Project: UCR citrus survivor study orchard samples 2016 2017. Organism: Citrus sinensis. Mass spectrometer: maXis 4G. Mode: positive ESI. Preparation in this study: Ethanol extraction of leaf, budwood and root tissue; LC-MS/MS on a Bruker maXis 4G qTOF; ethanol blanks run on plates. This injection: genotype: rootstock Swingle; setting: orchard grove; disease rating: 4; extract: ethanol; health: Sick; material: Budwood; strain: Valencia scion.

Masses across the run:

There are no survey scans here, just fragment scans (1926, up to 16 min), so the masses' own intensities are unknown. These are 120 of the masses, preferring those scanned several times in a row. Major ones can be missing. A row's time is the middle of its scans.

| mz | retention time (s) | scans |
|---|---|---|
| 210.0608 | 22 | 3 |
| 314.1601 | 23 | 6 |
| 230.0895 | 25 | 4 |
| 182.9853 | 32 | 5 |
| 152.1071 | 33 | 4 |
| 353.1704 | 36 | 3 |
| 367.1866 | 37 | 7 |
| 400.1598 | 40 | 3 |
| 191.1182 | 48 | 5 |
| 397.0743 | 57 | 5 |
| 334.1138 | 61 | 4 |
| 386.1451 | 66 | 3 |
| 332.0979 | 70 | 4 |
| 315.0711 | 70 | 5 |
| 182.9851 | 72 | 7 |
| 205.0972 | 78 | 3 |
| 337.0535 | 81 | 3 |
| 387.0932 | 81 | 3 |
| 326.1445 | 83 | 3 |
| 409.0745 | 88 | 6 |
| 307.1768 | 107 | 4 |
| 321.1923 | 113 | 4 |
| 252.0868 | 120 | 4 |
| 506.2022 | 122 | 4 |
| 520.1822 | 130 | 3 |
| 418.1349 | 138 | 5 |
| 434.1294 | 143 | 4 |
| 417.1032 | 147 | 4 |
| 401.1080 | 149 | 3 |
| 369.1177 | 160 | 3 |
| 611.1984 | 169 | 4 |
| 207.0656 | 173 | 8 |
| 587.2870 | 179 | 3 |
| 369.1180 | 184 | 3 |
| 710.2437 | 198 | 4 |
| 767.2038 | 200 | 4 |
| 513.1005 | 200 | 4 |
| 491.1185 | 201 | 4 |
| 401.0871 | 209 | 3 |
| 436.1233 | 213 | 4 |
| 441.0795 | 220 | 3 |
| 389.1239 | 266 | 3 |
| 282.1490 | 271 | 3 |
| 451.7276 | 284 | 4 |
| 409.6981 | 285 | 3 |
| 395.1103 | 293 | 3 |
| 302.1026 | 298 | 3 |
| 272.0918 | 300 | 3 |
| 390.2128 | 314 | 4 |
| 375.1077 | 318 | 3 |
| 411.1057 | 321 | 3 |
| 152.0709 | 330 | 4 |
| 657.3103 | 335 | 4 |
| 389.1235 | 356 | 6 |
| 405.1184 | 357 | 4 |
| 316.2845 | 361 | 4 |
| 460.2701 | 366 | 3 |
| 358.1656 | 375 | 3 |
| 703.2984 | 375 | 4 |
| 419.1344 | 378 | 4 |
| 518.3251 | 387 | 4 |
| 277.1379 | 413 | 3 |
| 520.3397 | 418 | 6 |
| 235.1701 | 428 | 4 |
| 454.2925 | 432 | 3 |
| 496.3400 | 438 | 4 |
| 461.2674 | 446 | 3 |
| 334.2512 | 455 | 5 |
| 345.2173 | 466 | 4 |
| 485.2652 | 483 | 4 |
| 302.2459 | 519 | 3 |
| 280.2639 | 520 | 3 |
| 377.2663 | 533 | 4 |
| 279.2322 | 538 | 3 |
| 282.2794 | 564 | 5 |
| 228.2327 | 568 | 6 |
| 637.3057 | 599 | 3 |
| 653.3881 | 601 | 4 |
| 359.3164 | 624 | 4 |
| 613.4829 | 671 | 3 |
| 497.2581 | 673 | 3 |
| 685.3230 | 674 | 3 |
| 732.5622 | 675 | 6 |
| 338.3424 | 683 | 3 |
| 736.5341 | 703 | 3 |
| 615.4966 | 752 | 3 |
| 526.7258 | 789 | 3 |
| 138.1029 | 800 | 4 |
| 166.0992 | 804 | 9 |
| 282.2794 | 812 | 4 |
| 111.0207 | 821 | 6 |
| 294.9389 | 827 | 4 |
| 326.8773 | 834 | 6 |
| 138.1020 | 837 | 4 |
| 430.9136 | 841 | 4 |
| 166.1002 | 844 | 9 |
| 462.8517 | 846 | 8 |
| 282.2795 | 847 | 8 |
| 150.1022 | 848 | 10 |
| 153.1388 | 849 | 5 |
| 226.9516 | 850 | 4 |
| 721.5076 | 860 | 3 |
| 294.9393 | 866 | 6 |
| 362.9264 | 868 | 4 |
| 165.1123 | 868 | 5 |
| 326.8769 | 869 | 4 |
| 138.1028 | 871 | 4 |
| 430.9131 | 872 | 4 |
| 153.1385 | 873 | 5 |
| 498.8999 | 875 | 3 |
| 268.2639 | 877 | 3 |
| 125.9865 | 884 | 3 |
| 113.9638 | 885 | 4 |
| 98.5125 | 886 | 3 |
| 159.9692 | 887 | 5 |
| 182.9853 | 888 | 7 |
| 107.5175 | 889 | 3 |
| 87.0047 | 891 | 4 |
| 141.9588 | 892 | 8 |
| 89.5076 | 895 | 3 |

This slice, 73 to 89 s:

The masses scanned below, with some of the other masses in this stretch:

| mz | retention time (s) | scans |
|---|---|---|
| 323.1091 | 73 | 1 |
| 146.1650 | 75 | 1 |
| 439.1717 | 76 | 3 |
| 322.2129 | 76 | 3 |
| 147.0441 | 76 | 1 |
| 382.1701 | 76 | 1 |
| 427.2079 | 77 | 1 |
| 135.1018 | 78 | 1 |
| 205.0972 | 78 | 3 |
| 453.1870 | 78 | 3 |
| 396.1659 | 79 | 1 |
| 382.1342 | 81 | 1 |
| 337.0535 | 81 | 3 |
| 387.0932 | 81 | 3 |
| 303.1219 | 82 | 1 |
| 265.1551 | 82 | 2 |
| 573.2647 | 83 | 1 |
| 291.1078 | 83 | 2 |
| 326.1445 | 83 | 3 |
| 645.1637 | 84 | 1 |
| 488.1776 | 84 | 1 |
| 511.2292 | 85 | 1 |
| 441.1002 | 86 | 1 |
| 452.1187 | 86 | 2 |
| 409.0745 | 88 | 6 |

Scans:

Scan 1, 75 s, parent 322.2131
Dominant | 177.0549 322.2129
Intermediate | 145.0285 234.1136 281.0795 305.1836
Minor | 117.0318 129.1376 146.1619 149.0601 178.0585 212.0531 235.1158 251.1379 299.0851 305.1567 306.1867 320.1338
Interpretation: Ion C17H28N3O3+, likely [M+H]+ of C17H27N3O3; structure open. Estimated probability 0.95.
Annotated peaks:
322.2129 C17H28N3O3+ precursor
305.1836 C17H25N2O3+
251.1379 C13H19N2O3+
234.1136 C13H16NO3+
177.0549 C10H9O3+
149.0601 C9H9O2+
145.0285 C9H5O2+
129.1376 C7H17N2+
Candidates for C17H27N3O3 [M+H]+, with the chance of each:
COc1cc(C=CC(=O)NCCCNCCCCN)ccc1O (in silico) (0.18)
COc1cc(C=CC(=O)NCCCCNCCCN)ccc1O (0.15)
not listed (0.67)

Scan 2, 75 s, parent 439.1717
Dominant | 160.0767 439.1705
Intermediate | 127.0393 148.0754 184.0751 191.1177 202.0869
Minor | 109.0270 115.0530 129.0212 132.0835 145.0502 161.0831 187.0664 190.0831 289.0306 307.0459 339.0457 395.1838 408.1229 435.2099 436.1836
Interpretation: Ion C20H27N2O9+, likely [M+H]+ of C20H26N2O9; structure open. Estimated probability 0.94.
Annotated peaks:
439.1705 C20H27N2O9+ precursor
395.1838 C19H27N2O7+
339.0457 C13H11N2O9+
307.0459 C14H11O8+
289.0306 C9H9N2O9+
202.0869 C12H12NO2+
191.1177 C11H15N2O+
184.0751 C12H10NO+
160.0767 C10H10NO+
148.0754 C9H10NO+
145.0502 C6H9O4+
127.0393 C6H7O3+
115.0530 C9H7+
Candidates for C20H26N2O9 [M+H]+, with the chance of each:
CNCCc1c[nH]c2ccc(OC3OC(COC(=O)CC(=O)O)C(O)C(O)C3O)cc12 (in silico) (0.18)
not listed (0.82)

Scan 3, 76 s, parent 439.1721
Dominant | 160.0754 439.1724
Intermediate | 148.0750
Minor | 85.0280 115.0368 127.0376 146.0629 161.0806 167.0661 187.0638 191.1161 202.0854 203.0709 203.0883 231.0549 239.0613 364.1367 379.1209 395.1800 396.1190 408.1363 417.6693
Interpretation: Ion C20H27N2O9+, likely [M+H]+ of C20H26N2O9; structure open. Estimated probability 0.94.
Annotated peaks:
439.1724 C20H27N2O9+ precursor
395.1800 C19H27N2O7+
364.1367 C18H22NO7+
203.0709 C12H11O3+
202.0854 C12H12NO2+
167.0661 C4H11N2O5+
160.0754 C10H10NO+
148.0750 C9H10NO+
85.0280 C4H5O2+
Candidates for C20H26N2O9 [M+H]+, with the chance of each:
CNCCc1c[nH]c2ccc(OC3OC(COC(=O)CC(=O)O)C(O)C(O)C3O)cc12 (in silico) (0.18)
not listed (0.82)

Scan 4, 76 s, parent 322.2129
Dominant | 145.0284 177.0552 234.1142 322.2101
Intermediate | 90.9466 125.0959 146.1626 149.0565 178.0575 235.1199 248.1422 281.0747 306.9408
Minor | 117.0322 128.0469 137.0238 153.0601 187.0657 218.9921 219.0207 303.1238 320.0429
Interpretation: Ion C17H28N3O3+, likely [M+H]+ of C17H27N3O3; structure open. Estimated probability 0.93.
Annotated peaks:
322.2101 C17H28N3O3+ precursor
234.1142 C13H16NO3+
177.0552 C10H9O3+
145.0284 C9H5O2+
137.0238 C7H5O3+
125.0959 C8H13O+
Candidates for C17H27N3O3 [M+H]+, with the chance of each:
COc1cc(C=CC(=O)NCCCCNCCCN)ccc1O (0.36)
COc1cc(C=CC(=O)NCCCNCCCCN)ccc1O (in silico) (0.13)
not listed (0.51)

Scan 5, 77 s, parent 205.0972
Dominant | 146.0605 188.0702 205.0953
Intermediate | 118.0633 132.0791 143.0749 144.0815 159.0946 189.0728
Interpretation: C11H12N2O2, seen as [M+H]+. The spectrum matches Tryptophan, NC(Cc1c[nH]c2ccccc12)C(=O)O (MSI level 2). The isomer O=C(O)CNCc1c[nH]c2ccccc12 fits about as well.
Annotated peaks:
205.0953 C11H13N2O2+ precursor
188.0702 C11H10NO2+
146.0605 C9H8NO+
144.0815 C10H10N+

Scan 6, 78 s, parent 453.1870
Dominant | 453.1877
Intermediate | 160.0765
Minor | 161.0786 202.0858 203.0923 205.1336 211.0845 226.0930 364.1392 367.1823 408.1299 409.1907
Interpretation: Ion C21H29N2O9+, likely [M+H]+ of C21H28N2O9; structure open. Estimated probability 0.93.
Annotated peaks:
453.1877 C21H29N2O9+ precursor
408.1299 C19H22NO9+
364.1392 C18H22NO7+
226.0930 C7H16NO7+
205.1336 C12H17N2O+
203.0923 C9H15O5+
202.0858 C12H12NO2+
160.0765 C10H10NO+
Candidates for C21H28N2O9 [M+H]+, with the chance of each:
CN(C)CCc1c[nH]c2ccc(OC3OC(COC(=O)CC(=O)O)C(O)C(O)C3O)cc12 (in silico) (0.10)
not listed (0.90)

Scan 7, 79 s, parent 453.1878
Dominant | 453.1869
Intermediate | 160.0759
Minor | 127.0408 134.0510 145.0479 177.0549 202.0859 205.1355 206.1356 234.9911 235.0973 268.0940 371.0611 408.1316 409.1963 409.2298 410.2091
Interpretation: Ion C21H29N2O9+, likely [M+H]+ of C21H28N2O9; structure open. Estimated probability 0.93.
Annotated peaks:
453.1869 C21H29N2O9+ precursor
409.1963 C20H29N2O7+
408.1316 C19H22NO9+
235.0973 C13H15O4+
205.1355 C12H17N2O+
202.0859 C12H12NO2+
177.0549 C10H9O3+
160.0759 C10H10NO+
Candidates for C21H28N2O9 [M+H]+, with the chance of each:
CN(C)CCc1c[nH]c2ccc(OC3OC(COC(=O)CC(=O)O)C(O)C(O)C3O)cc12 (in silico) (0.12)
CN(C)CCc1c[nH]c2cccc(OC3OC(COC(=O)CC(=O)O)C(O)C(O)C3O)c12 (in silico) (0.06)
not listed (0.82)

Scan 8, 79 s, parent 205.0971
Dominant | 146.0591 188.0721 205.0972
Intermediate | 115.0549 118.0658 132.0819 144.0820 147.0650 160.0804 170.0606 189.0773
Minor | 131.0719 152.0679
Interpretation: [M+H]+ of C11H12N2O2. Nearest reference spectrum Tryptophan, NC(Cc1c[nH]c2ccccc12)C(=O)O; the fit is partial, so an isomer is as likely. Alternative with the same formula: O=C(O)CNCc1c[nH]c2ccccc12.
Annotated peaks:
205.0972 C11H13N2O2+ precursor
188.0721 C11H10NO2+
170.0606 C11H8NO+
146.0591 C9H8NO+
144.0820 C10H10N+
132.0819 C9H10N+
118.0658 C8H8N+
115.0549 C9H7+

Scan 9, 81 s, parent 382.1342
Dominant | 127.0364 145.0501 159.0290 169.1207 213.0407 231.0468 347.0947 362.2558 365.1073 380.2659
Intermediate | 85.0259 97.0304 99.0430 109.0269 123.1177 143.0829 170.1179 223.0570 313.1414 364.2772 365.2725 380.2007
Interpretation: Best ion formula, uncertain: C14H24NO11+.

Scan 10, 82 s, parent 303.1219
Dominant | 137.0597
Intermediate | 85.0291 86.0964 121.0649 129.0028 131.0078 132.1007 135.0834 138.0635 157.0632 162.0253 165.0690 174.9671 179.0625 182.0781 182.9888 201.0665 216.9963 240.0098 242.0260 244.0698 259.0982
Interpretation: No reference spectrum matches. No confident formula. Losses from the precursor: C6H10O4 to 157.0632. Small ions: 86.0964 C5H12N+, 85.0291 C4H5O2+.

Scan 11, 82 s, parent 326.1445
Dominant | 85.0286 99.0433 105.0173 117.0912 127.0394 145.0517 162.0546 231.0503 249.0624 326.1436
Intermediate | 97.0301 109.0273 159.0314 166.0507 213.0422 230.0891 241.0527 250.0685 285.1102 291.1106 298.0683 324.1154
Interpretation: The ion is C12H24NO9+. Estimated probability 0.99. Likely class: Organooxygen compounds.
Annotated peaks:
326.1436 C12H24NO9+ precursor
249.0624 C9H13O8+
231.0503 C9H11O7+
230.0891 C6H16NO8+
166.0507 C8H8NO3+
162.0546 C9H8NO2+
127.0394 C6H7O3+
117.0912 C6H13O2+
109.0273 C6H5O2+
105.0173 C3H5O4+
99.0433 C5H7O2+
85.0286 C4H5O2+

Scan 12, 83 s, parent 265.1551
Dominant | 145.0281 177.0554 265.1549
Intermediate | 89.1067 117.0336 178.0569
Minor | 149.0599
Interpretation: Feruloylputrescine, C14H20N2O3, [M+H]+, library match (level 2). SMILES C(N)CCCNC(=O)C=Cc1ccc(O)c(OC)c1.
Annotated peaks:
265.1549 C14H21N2O3+ precursor
177.0554 C10H9O3+ feruloyl acylium
149.0599 C9H9O2+ (piece *C=Cc1ccc(O)c(OC)c1)
145.0281 C9H5O2+
117.0336 C8H5O+
89.1067 C4H13N2+ (piece *NCCCCN)

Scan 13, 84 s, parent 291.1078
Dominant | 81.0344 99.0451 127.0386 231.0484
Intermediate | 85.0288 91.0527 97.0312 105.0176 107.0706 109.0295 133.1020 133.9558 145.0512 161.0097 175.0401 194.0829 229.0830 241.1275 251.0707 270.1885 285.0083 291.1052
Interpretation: Ion C12H19O8+, likely [M+H]+ of C12H18O8; structure open. Estimated probability 0.78.
Annotated peaks:
291.1052 C12H19O8+ precursor
231.0484 C9H11O7+
175.0401 C10H7O3+
161.0097 C5H5O6+
133.1020 C10H13+
127.0386 C6H7O3+
109.0295 C6H5O2+
107.0706 C4H11O3+
105.0176 C3H5O4+
99.0451 C5H7O2+
85.0288 C4H5O2+
81.0344 C5H5O+

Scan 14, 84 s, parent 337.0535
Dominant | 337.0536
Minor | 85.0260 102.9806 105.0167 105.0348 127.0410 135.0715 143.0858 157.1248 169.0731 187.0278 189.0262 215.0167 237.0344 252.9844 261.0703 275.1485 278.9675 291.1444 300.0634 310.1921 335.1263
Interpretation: Best ion formula, uncertain: C13H14NaO9+. Another ion of the same compound would help confirm this.

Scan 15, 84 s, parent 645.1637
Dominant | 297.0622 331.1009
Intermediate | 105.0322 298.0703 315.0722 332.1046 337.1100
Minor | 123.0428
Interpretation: Best ion formula, uncertain: C25H34NaO18+. This scan alone may not settle the call. Estimated probability 0.70.
Annotated peaks:
315.0722 C13H15O9+
297.0622 C13H13O8+

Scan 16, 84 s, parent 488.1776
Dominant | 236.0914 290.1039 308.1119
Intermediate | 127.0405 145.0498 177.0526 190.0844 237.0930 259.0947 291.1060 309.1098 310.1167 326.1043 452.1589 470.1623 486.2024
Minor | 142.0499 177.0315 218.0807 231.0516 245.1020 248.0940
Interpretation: Ion C21H30NO12+, likely [M+H]+ of C21H29NO12; structure open. Estimated probability 0.83.
Annotated peaks:
470.1623 C21H28NO11+
452.1589 C21H26NO10+
326.1043 C18H16NO5+
309.1098 C19H17O4+
308.1119 C15H18NO6+
290.1039 C15H16NO5+
259.0947 C15H15O4+
248.0940 C13H14NO4+
245.1020 C11H17O6+
236.0914 C12H14NO4+
231.0516 C9H11O7+
218.0807 C12H12NO3+
145.0498 C6H9O4+
142.0499 C6H8NO3+
127.0405 C6H7O3+

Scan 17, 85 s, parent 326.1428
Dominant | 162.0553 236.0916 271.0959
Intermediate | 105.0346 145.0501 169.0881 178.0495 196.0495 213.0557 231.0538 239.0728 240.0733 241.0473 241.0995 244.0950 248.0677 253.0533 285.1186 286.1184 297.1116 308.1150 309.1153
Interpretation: Best ion formula, uncertain: C12H24NO9+. This scan alone may not settle the call. Estimated probability 0.87.
Annotated peaks:
285.1186 C10H21O9+
240.0733 C7H14NO8+
236.0916 C12H14NO4+
178.0495 C9H8NO3+
162.0553 C9H8NO2+
145.0501 C6H9O4+
105.0346 C7H5O+

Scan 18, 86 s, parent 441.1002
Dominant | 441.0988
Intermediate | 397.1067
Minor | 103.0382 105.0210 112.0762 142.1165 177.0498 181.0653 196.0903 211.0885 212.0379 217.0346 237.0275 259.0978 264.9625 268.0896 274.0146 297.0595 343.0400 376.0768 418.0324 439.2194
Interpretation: Best ion formula, uncertain: C17H22NaO12+. This scan alone may not settle the call.

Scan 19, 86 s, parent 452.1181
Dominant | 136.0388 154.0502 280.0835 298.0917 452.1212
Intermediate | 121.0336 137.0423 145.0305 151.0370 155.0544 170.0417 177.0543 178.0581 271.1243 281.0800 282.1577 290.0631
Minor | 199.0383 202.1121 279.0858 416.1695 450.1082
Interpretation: Best ion formula, uncertain: C20H22NO11+. Estimated probability 0.58.
Annotated peaks:
452.1212 C20H22NO11+ precursor
298.0917 C13H16NO7+
281.0800 C17H13O4+
280.0835 C13H14NO6+
279.0858 C14H15O6+
199.0383 C12H7O3+
177.0543 C10H9O3+
154.0502 C7H8NO3+
136.0388 C7H6NO2+
Candidates for C20H21NO11 [M+H]+, with the chance of each:
Yokonoside, O=C(O)c1cc(O)ccc1NC(=O)c1cc(O)ccc1OC1OC(CO)C(O)C(O)C1O (0.37)
O=C(Nc1cc(O)ccc1C(=O)O)c1ccc(OC2OC(CO)C(O)C(O)C2O)cc1O (in silico) (0.03)
not listed (0.60)

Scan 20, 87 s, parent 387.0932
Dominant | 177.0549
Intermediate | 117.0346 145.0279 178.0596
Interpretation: Ion C16H19O11+, likely [M+H]+ of C16H18O11; structure open. Estimated probability 0.96.
Annotated peaks:
177.0549 C10H9O3+
145.0279 C9H5O2+
117.0346 C8H5O+

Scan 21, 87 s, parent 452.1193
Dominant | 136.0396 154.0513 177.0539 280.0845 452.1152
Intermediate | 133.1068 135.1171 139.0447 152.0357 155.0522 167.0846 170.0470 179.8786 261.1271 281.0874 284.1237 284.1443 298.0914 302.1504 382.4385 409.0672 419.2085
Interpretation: Ion C20H22NO11+, likely [M+H]+ of C20H21NO11; structure open. This scan alone may not settle the call. Estimated probability 0.78.
Annotated peaks:
452.1152 C20H22NO11+ precursor
298.0914 C13H16NO7+
281.0874 C10H17O9+
177.0539 C10H9O3+
167.0846 C13H11+
154.0513 C7H8NO3+
152.0357 C7H6NO3+
136.0396 C7H6NO2+
135.1171 C10H15+

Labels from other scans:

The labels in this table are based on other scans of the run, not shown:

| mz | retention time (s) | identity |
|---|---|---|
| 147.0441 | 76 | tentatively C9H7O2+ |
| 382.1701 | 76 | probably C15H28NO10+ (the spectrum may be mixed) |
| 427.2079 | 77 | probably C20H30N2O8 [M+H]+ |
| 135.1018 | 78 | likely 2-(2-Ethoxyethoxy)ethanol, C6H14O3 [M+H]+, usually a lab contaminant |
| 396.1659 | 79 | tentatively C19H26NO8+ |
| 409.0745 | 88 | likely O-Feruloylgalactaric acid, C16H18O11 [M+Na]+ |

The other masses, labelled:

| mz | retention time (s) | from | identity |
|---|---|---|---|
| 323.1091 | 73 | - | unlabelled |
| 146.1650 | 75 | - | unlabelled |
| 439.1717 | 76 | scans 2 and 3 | probably C20H26N2O9 [M+H]+ |
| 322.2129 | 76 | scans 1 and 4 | probably C17H27N3O3 [M+H]+ |
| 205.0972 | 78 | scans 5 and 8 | putatively Tryptophan or an isomer, C11H12N2O2 [M+H]+ |
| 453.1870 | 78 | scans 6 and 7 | probably C21H28N2O9 [M+H]+ |
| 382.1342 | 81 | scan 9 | tentatively C14H24NO11+ |
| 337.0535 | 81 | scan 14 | tentatively C13H14NaO9+ |
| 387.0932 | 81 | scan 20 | probably C16H18O11 [M+H]+ |
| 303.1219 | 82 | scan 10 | unlabelled |
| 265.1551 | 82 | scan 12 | putatively Feruloylputrescine, C14H20N2O3 [M+H]+ |
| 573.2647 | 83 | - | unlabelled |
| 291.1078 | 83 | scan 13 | probably C12H18O8 [M+H]+ |
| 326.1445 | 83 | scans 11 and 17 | C12H24NO9+ |
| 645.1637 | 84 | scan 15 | tentatively C25H34NaO18+ |
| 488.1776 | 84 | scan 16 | probably C21H29NO12 [M+H]+ |
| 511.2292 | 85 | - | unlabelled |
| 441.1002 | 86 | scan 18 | tentatively C17H22NaO12+ |
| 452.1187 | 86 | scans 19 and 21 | probably C20H21NO11 [M+H]+ |